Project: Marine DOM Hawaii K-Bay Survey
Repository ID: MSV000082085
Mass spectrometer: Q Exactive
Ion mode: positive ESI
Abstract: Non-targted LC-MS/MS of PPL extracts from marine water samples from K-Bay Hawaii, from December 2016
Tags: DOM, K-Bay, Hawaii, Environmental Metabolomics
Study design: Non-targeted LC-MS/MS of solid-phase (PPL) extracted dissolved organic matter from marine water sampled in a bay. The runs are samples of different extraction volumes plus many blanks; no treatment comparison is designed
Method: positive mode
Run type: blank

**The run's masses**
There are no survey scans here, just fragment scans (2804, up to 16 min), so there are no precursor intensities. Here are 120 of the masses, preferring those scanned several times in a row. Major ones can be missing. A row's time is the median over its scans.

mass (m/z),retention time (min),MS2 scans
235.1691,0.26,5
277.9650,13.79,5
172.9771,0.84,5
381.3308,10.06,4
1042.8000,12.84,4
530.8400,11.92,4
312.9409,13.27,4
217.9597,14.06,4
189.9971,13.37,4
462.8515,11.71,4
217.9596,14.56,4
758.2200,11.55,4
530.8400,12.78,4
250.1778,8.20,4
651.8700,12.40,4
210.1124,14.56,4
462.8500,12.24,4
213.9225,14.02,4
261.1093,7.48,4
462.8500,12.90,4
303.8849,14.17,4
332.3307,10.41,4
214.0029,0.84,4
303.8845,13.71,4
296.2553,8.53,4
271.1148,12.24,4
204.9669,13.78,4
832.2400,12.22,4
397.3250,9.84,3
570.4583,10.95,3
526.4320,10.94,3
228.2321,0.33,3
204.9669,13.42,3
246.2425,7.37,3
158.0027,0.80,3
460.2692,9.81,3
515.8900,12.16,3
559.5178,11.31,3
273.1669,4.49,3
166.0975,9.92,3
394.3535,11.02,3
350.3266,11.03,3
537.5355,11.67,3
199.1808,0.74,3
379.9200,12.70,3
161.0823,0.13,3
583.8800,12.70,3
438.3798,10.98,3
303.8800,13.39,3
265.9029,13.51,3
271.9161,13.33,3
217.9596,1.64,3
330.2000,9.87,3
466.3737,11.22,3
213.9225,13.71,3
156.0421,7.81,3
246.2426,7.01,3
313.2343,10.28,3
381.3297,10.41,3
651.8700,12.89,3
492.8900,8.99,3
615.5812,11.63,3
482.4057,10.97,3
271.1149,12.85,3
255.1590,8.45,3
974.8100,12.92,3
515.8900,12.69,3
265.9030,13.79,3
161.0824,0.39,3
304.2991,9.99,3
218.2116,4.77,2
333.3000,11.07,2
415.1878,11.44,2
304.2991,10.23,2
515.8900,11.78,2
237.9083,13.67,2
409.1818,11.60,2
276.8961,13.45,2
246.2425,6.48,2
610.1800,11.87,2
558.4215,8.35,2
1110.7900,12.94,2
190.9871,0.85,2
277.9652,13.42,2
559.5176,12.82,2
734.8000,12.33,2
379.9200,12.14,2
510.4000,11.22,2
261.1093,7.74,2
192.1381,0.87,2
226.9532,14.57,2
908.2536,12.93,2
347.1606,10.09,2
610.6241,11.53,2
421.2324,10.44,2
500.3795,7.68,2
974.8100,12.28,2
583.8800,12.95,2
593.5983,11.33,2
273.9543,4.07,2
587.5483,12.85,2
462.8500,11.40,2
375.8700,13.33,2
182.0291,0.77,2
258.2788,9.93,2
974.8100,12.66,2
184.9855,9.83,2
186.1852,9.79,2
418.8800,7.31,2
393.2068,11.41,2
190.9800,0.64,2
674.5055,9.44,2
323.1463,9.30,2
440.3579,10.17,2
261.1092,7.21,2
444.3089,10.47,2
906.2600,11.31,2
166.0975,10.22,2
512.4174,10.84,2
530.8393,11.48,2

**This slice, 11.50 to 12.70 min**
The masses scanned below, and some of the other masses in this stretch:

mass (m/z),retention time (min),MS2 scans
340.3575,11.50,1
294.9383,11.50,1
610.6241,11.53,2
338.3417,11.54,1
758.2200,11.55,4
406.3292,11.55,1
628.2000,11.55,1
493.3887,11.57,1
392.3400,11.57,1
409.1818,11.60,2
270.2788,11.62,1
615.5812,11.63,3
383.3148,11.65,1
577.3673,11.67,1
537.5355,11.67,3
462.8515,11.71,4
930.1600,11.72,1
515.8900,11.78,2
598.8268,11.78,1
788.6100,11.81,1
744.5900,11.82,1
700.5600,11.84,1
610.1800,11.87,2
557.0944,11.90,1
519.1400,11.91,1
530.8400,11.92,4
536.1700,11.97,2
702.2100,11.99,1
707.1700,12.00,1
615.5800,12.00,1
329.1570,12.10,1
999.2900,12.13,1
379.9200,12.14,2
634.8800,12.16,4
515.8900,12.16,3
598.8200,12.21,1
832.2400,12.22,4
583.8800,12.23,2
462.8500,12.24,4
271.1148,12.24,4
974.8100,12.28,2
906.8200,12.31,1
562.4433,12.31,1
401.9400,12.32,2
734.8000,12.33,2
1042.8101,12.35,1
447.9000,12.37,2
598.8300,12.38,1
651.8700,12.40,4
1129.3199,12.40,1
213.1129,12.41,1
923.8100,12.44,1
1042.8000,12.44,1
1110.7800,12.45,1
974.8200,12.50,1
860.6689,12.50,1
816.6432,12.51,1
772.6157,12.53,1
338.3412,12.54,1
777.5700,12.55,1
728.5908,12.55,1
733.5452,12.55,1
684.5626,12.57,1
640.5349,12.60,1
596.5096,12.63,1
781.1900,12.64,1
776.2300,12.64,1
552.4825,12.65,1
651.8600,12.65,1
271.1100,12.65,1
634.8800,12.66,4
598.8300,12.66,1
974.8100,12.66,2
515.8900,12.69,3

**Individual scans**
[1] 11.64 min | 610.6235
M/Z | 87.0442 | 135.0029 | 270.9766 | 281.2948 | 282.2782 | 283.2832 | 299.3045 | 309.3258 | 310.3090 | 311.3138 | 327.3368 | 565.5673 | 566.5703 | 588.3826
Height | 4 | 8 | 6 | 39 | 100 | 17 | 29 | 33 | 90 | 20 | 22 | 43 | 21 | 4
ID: Precursor loses C2H7N to 565.5673. Ranked ion formulas (unconfirmed): C38H80N3O2+, score 0.45.

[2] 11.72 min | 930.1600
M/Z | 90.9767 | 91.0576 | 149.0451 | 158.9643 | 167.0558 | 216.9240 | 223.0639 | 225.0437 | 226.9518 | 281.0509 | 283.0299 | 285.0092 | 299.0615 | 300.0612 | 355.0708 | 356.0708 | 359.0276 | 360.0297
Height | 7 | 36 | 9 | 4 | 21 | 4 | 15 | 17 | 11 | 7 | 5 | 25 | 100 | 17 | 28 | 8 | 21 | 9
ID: Reads as siloxane background ion. Estimated probability 0.95.

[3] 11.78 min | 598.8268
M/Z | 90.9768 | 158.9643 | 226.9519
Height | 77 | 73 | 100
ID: Reads as inorganic or metal-containing ion. Estimated probability 0.80.

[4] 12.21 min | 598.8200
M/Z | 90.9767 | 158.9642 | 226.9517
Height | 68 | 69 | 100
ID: Reads as inorganic or metal-containing ion. Estimated probability 0.80.

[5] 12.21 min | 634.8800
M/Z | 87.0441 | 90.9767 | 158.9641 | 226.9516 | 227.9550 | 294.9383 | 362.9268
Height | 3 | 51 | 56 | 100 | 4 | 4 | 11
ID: Reads as salt cluster ion. Estimated probability 0.80.

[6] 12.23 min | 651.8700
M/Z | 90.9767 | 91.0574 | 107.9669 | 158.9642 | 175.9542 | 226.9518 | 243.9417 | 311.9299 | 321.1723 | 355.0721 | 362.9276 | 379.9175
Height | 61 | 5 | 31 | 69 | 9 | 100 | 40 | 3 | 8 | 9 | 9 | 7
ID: Reads as inorganic or metal-containing ion. Estimated probability 0.80.

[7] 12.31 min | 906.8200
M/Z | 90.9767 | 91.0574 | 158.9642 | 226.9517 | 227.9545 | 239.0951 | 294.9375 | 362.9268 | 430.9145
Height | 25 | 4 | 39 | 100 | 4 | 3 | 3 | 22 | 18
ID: Reads as salt cluster ion. This scan alone may not settle the call. Estimated probability 0.81.

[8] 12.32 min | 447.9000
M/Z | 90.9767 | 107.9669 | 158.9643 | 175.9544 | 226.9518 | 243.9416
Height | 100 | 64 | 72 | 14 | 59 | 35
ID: Reads as inorganic or metal-containing ion. Estimated probability 0.80.

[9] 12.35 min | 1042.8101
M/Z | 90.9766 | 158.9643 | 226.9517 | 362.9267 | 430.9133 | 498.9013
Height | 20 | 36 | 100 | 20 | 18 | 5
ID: Probably not a sample metabolite as such: salt cluster ion, C15H11O26F6Na14+. Estimated probability 0.90.

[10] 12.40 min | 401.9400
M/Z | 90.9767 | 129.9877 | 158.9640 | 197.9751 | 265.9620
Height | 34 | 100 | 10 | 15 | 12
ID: Reads as inorganic or metal-containing ion. Estimated probability 0.80.

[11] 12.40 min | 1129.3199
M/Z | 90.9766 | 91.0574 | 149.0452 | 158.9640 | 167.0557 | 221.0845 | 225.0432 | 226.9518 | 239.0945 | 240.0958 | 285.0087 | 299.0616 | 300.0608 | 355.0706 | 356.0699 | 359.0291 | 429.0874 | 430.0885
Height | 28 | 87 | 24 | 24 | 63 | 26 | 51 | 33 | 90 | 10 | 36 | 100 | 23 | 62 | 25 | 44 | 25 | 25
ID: Reads as siloxane background ion. Estimated probability 0.95.

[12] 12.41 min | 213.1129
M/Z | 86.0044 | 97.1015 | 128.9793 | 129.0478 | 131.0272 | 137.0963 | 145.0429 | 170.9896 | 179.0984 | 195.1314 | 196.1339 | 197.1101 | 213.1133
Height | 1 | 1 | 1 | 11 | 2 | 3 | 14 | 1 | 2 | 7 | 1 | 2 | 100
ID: Ion formula probably C12H13N4+. Another ion of the same compound would help confirm this.

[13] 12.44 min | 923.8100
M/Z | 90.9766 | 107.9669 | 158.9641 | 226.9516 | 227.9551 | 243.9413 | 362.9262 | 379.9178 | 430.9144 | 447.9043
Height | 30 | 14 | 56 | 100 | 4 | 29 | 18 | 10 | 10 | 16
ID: Probably not a sample metabolite as such: salt cluster ion, C13H16NO24Na12K2+. Estimated probability 0.76.

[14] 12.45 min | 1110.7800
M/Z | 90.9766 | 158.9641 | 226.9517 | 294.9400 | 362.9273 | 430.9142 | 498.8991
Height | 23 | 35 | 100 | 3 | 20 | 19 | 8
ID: Probably not a sample metabolite as such: salt cluster ion, C16H12O28F6Na15+. Estimated probability 0.89.

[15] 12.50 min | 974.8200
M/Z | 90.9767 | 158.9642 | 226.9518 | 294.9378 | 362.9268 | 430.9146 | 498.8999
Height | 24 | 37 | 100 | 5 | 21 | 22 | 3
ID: Reads as salt cluster ion. Estimated probability 0.88.

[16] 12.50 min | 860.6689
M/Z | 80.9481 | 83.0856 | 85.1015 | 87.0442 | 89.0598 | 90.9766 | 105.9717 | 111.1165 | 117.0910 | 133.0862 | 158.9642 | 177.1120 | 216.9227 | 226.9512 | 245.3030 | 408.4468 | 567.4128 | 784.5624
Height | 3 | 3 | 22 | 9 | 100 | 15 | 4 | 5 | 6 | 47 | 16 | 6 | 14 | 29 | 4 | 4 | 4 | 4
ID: Tentatively CCCCCCCCCCCCCCCCCCOCCOCCOCCOCCOCCOCCOCCOCCOCCOCCOCCOCCOCCO or a related isomer (C44H90O14, [M+NH4]+). Estimated probability 0.56. Likely class: Organooxygen compounds.
Peak assignments:
  85.1015: C6H13+
  87.0442: C4H7O2+
  89.0598: C4H9O2+
  111.1165: C8H15+
  117.0910: C6H13O2+
  133.0862: C6H13O3+
  177.1120: C8H17O4+

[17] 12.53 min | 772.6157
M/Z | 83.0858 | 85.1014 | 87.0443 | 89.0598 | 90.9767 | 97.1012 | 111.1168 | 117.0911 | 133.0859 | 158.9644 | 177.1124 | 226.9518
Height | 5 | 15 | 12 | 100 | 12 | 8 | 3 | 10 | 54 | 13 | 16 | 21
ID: Likely CCCCCCCCCCCCCCCCCCOCCOCCOCCOCCOCCOCCOCCOCCOCCOCCOCCO or a close isomer (C40H82O12, [M+NH4]+). Estimated probability 0.72.
Peak assignments:
  83.0858: C6H11+
  85.1014: C6H13+
  87.0443: C4H7O2+
  89.0598: C4H9O2+
  97.1012: C7H13+
  117.0911: C6H13O2+
  133.0859: C6H13O3+
  177.1124: C8H17O4+

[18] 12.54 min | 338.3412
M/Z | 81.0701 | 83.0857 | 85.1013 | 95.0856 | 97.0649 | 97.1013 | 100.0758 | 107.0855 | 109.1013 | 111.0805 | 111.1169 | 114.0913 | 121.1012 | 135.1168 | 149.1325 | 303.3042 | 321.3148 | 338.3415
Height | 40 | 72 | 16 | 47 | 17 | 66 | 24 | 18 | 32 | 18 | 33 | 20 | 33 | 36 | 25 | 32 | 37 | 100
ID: Ion C22H44NO+, likely [M+H]+ of C22H43NO; structure open. Estimated probability 0.97.
Peak assignments:
  81.0701: C6H9+
  83.0857: C6H11+
  85.1013: C6H13+
  95.0856: C7H11+
  97.0649: C6H9O+
  97.1013: C7H13+
  100.0758: C5H10NO+
  107.0855: C8H11+
  109.1013: C8H13+
  111.0805: C7H11O+
  111.1169: C8H15+
  114.0913: C6H12NO+
  121.1012: C9H13+
  135.1168: C10H15+
  149.1325: C11H17+
  303.3042: C22H39+ (loss of H2O + NH3)
  321.3148: C22H41O+ (loss of NH3)
  338.3415: C22H44NO+ precursor

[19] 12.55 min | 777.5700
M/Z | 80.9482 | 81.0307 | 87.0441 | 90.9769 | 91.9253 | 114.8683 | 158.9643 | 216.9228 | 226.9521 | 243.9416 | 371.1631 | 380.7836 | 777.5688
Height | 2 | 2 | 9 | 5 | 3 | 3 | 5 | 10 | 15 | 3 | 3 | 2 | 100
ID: Elutes with scan 17, and together they fit one molecule, C40H82O12, as [M+NH4]+ there and [M+Na]+ here. That would make the ion C40H82NaO12+.

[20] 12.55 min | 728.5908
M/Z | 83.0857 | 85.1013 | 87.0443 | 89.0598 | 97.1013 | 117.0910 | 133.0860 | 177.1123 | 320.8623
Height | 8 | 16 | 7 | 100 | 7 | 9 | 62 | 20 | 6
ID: Tentatively CCCCCCCCCCCCCCCCCCOCCOCCOCCOCCOCCOCCOCCOCCOCCOCCO or a related isomer (C38H78O11, [M+NH4]+). Estimated probability 0.52.
Peak assignments:
  83.0857: C6H11+
  85.1013: C6H13+
  87.0443: C4H7O2+
  97.1013: C7H13+
  117.0910: C6H13O2+

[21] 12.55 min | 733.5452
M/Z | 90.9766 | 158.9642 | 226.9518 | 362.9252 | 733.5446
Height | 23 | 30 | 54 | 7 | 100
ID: Elutes with scan 20, and together they fit one molecule, C38H78O11, as [M+NH4]+ there and [M+Na]+ here. That would make the ion C38H78NaO11+.

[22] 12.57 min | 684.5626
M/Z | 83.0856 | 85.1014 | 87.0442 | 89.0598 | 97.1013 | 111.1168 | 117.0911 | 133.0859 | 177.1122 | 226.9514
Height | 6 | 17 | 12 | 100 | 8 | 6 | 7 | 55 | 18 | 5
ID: Likely CCCCCCCCCCCCCCCCCCOCCOCCOCCOCCOCCOCCOCCOCCOCCO or a close isomer (C36H74O10, [M+NH4]+). Estimated probability 0.72. Likely class: Organooxygen compounds.
Peak assignments:
  83.0856: C6H11+
  85.1014: C6H13+
  87.0442: C4H7O2+
  97.1013: C7H13+
  111.1168: C8H15+
  117.0911: C6H13O2+

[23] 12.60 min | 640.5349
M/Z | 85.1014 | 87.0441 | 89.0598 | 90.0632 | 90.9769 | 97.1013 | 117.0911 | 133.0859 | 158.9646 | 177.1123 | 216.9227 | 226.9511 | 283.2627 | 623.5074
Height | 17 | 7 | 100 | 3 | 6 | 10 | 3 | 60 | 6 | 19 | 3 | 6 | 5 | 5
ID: Tentatively CCCCCCCCCCCCCCCCCCOCCOCCOCCOCCOCCOCCOCCOCCO or a related isomer (C34H70O9, [M+NH4]+). Estimated probability 0.61.
Peak assignments:
  85.1014: C6H13+
  87.0441: C4H7O2+
  97.1013: C7H13+
  283.2627: C18H35O2+
  623.5074: C34H71O9+ (loss of NH3)

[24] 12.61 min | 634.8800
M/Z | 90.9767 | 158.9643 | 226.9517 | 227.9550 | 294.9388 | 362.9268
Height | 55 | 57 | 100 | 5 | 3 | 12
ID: Reads as salt cluster ion. Estimated probability 0.80.

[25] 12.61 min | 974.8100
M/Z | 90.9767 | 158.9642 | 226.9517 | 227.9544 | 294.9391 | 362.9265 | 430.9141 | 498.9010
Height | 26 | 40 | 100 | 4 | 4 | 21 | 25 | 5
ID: Reads as salt cluster ion. Estimated probability 0.88.

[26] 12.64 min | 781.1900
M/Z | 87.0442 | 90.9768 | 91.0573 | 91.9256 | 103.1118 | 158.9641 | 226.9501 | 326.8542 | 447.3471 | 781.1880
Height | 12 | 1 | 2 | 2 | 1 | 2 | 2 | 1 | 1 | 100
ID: No annotation.

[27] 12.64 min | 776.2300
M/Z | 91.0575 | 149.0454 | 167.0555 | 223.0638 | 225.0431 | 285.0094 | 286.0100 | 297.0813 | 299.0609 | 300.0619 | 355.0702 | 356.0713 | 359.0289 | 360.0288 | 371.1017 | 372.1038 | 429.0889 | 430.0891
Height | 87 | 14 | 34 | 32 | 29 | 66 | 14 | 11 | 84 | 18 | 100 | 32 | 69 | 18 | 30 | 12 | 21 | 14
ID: Reads as siloxane background ion. Estimated probability 0.95.

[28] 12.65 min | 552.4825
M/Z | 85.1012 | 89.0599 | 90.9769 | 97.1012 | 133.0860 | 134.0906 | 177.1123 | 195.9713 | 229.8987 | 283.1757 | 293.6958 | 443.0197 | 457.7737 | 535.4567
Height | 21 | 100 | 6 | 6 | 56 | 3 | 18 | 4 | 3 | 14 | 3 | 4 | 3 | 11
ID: Tentatively CCCCCCCCCCCCCCCCCCOCCOCCOCCOCCOCCOCCO or a related isomer (C30H62O7, [M+NH4]+). Estimated probability 0.63. Likely class: Organooxygen compounds.
Peak assignments:
  85.1012: C6H13+
  97.1012: C7H13+
  283.1757: C12H27O7+
  535.4567: C30H63O7+ (loss of NH3)

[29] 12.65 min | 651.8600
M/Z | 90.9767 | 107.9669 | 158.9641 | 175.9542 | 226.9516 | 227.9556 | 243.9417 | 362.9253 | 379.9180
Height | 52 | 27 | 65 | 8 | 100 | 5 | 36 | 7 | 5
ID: Reads as inorganic or metal-containing ion. Estimated probability 0.80.

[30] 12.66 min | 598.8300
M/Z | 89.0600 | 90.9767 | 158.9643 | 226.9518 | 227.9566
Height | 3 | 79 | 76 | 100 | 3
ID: Reads as inorganic or metal-containing ion. Estimated probability 0.80.

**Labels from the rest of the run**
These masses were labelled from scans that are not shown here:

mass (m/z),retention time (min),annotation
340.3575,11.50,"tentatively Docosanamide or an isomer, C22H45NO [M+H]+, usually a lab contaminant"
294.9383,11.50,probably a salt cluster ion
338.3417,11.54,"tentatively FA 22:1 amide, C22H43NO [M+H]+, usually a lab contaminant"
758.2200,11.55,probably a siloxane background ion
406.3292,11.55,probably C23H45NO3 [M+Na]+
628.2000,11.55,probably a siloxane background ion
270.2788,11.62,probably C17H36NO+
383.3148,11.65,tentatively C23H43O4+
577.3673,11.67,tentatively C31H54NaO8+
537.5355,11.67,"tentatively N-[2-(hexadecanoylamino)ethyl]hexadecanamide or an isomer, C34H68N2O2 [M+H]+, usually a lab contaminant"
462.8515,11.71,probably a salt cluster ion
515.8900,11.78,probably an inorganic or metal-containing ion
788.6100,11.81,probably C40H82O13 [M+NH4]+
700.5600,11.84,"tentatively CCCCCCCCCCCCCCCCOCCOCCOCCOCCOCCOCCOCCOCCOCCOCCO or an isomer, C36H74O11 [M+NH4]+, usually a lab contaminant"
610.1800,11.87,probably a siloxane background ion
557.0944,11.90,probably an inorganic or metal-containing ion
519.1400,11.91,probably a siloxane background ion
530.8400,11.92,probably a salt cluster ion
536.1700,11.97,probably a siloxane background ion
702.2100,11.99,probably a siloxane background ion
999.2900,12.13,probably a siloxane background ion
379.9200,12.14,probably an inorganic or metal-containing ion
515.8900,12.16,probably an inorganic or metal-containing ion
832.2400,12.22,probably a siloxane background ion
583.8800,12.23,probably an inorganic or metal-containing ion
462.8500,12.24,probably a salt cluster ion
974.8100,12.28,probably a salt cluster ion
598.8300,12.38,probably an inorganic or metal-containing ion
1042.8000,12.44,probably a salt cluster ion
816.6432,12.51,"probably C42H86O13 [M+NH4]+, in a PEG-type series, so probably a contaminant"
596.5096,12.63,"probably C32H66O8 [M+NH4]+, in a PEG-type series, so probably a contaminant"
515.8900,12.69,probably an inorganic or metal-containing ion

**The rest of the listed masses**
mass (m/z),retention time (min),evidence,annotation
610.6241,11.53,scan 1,not assigned
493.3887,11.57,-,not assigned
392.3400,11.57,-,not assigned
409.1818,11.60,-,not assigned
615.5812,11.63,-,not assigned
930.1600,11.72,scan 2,probably a siloxane background ion
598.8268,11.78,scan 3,probably an inorganic or metal-containing ion
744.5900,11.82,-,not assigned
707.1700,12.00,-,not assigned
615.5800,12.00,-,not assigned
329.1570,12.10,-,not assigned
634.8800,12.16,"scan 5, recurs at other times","probably a salt cluster ion (perhaps background, or a peak's tail)"
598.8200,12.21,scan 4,probably an inorganic or metal-containing ion
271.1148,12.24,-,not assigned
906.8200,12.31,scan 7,probably a salt cluster ion
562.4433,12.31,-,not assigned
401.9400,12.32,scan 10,probably an inorganic or metal-containing ion
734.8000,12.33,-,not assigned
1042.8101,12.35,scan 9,probably a salt cluster ion
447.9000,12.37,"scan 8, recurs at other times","probably an inorganic or metal-containing ion (perhaps background, or a peak's tail)"
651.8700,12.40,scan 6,probably an inorganic or metal-containing ion
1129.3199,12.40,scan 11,probably a siloxane background ion
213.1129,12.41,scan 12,tentatively C12H13N4+
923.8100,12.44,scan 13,probably a salt cluster ion
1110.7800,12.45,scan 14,probably a salt cluster ion
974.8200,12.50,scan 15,probably a salt cluster ion
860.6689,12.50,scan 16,"tentatively CCCCCCCCCCCCCCCCCCOCCOCCOCCOCCOCCOCCOCCOCCOCCOCCOCCOCCOCCO or an isomer, C44H90O14 [M+NH4]+, usually a lab contaminant"
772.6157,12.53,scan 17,"likely CCCCCCCCCCCCCCCCCCOCCOCCOCCOCCOCCOCCOCCOCCOCCOCCOCCO or an isomer, C40H82O12 [M+NH4]+, usually a lab contaminant"
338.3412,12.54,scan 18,probably C22H43NO [M+H]+
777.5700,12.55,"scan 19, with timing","probably [M+Na]+ of the molecule that gives 772.6157 (C40H82O12), usually a lab contaminant"
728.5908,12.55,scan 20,"tentatively CCCCCCCCCCCCCCCCCCOCCOCCOCCOCCOCCOCCOCCOCCOCCOCCO or an isomer, C38H78O11 [M+NH4]+, usually a lab contaminant"
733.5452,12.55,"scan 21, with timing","probably [M+Na]+ of the molecule that gives 728.5908 (C38H78O11), usually a lab contaminant"
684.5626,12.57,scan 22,"likely CCCCCCCCCCCCCCCCCCOCCOCCOCCOCCOCCOCCOCCOCCOCCO or an isomer, C36H74O10 [M+NH4]+, usually a lab contaminant"
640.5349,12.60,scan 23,"tentatively CCCCCCCCCCCCCCCCCCOCCOCCOCCOCCOCCOCCOCCOCCO or an isomer, C34H70O9 [M+NH4]+, usually a lab contaminant"
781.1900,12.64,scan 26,not assigned
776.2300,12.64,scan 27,probably a siloxane background ion
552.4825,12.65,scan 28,"tentatively CCCCCCCCCCCCCCCCCCOCCOCCOCCOCCOCCOCCO or an isomer, C30H62O7 [M+NH4]+, usually a lab contaminant"
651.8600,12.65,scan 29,probably an inorganic or metal-containing ion
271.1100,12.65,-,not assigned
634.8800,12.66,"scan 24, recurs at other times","probably a salt cluster ion (perhaps background, or a peak's tail)"
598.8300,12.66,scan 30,probably an inorganic or metal-containing ion
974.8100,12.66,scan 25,probably a salt cluster ion

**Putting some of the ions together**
- At 12.53 min, 2 masses probably come from one molecule, likely CCCCCCCCCCCCCCCCCCOCCOCCOCCOCCOCCOCCOCCOCCOCCOCCOCCO or an isomer (C40H82O12), usually a lab contaminant: 772.6157 [M+NH4]+ and 777.5700 [M+Na]+.
- At 12.55 min, 2 masses probably come from one molecule, tentatively CCCCCCCCCCCCCCCCCCOCCOCCOCCOCCOCCOCCOCCOCCOCCOCCO or an isomer (C38H78O11), usually a lab contaminant: 728.5908 [M+NH4]+ and 733.5452 [M+Na]+.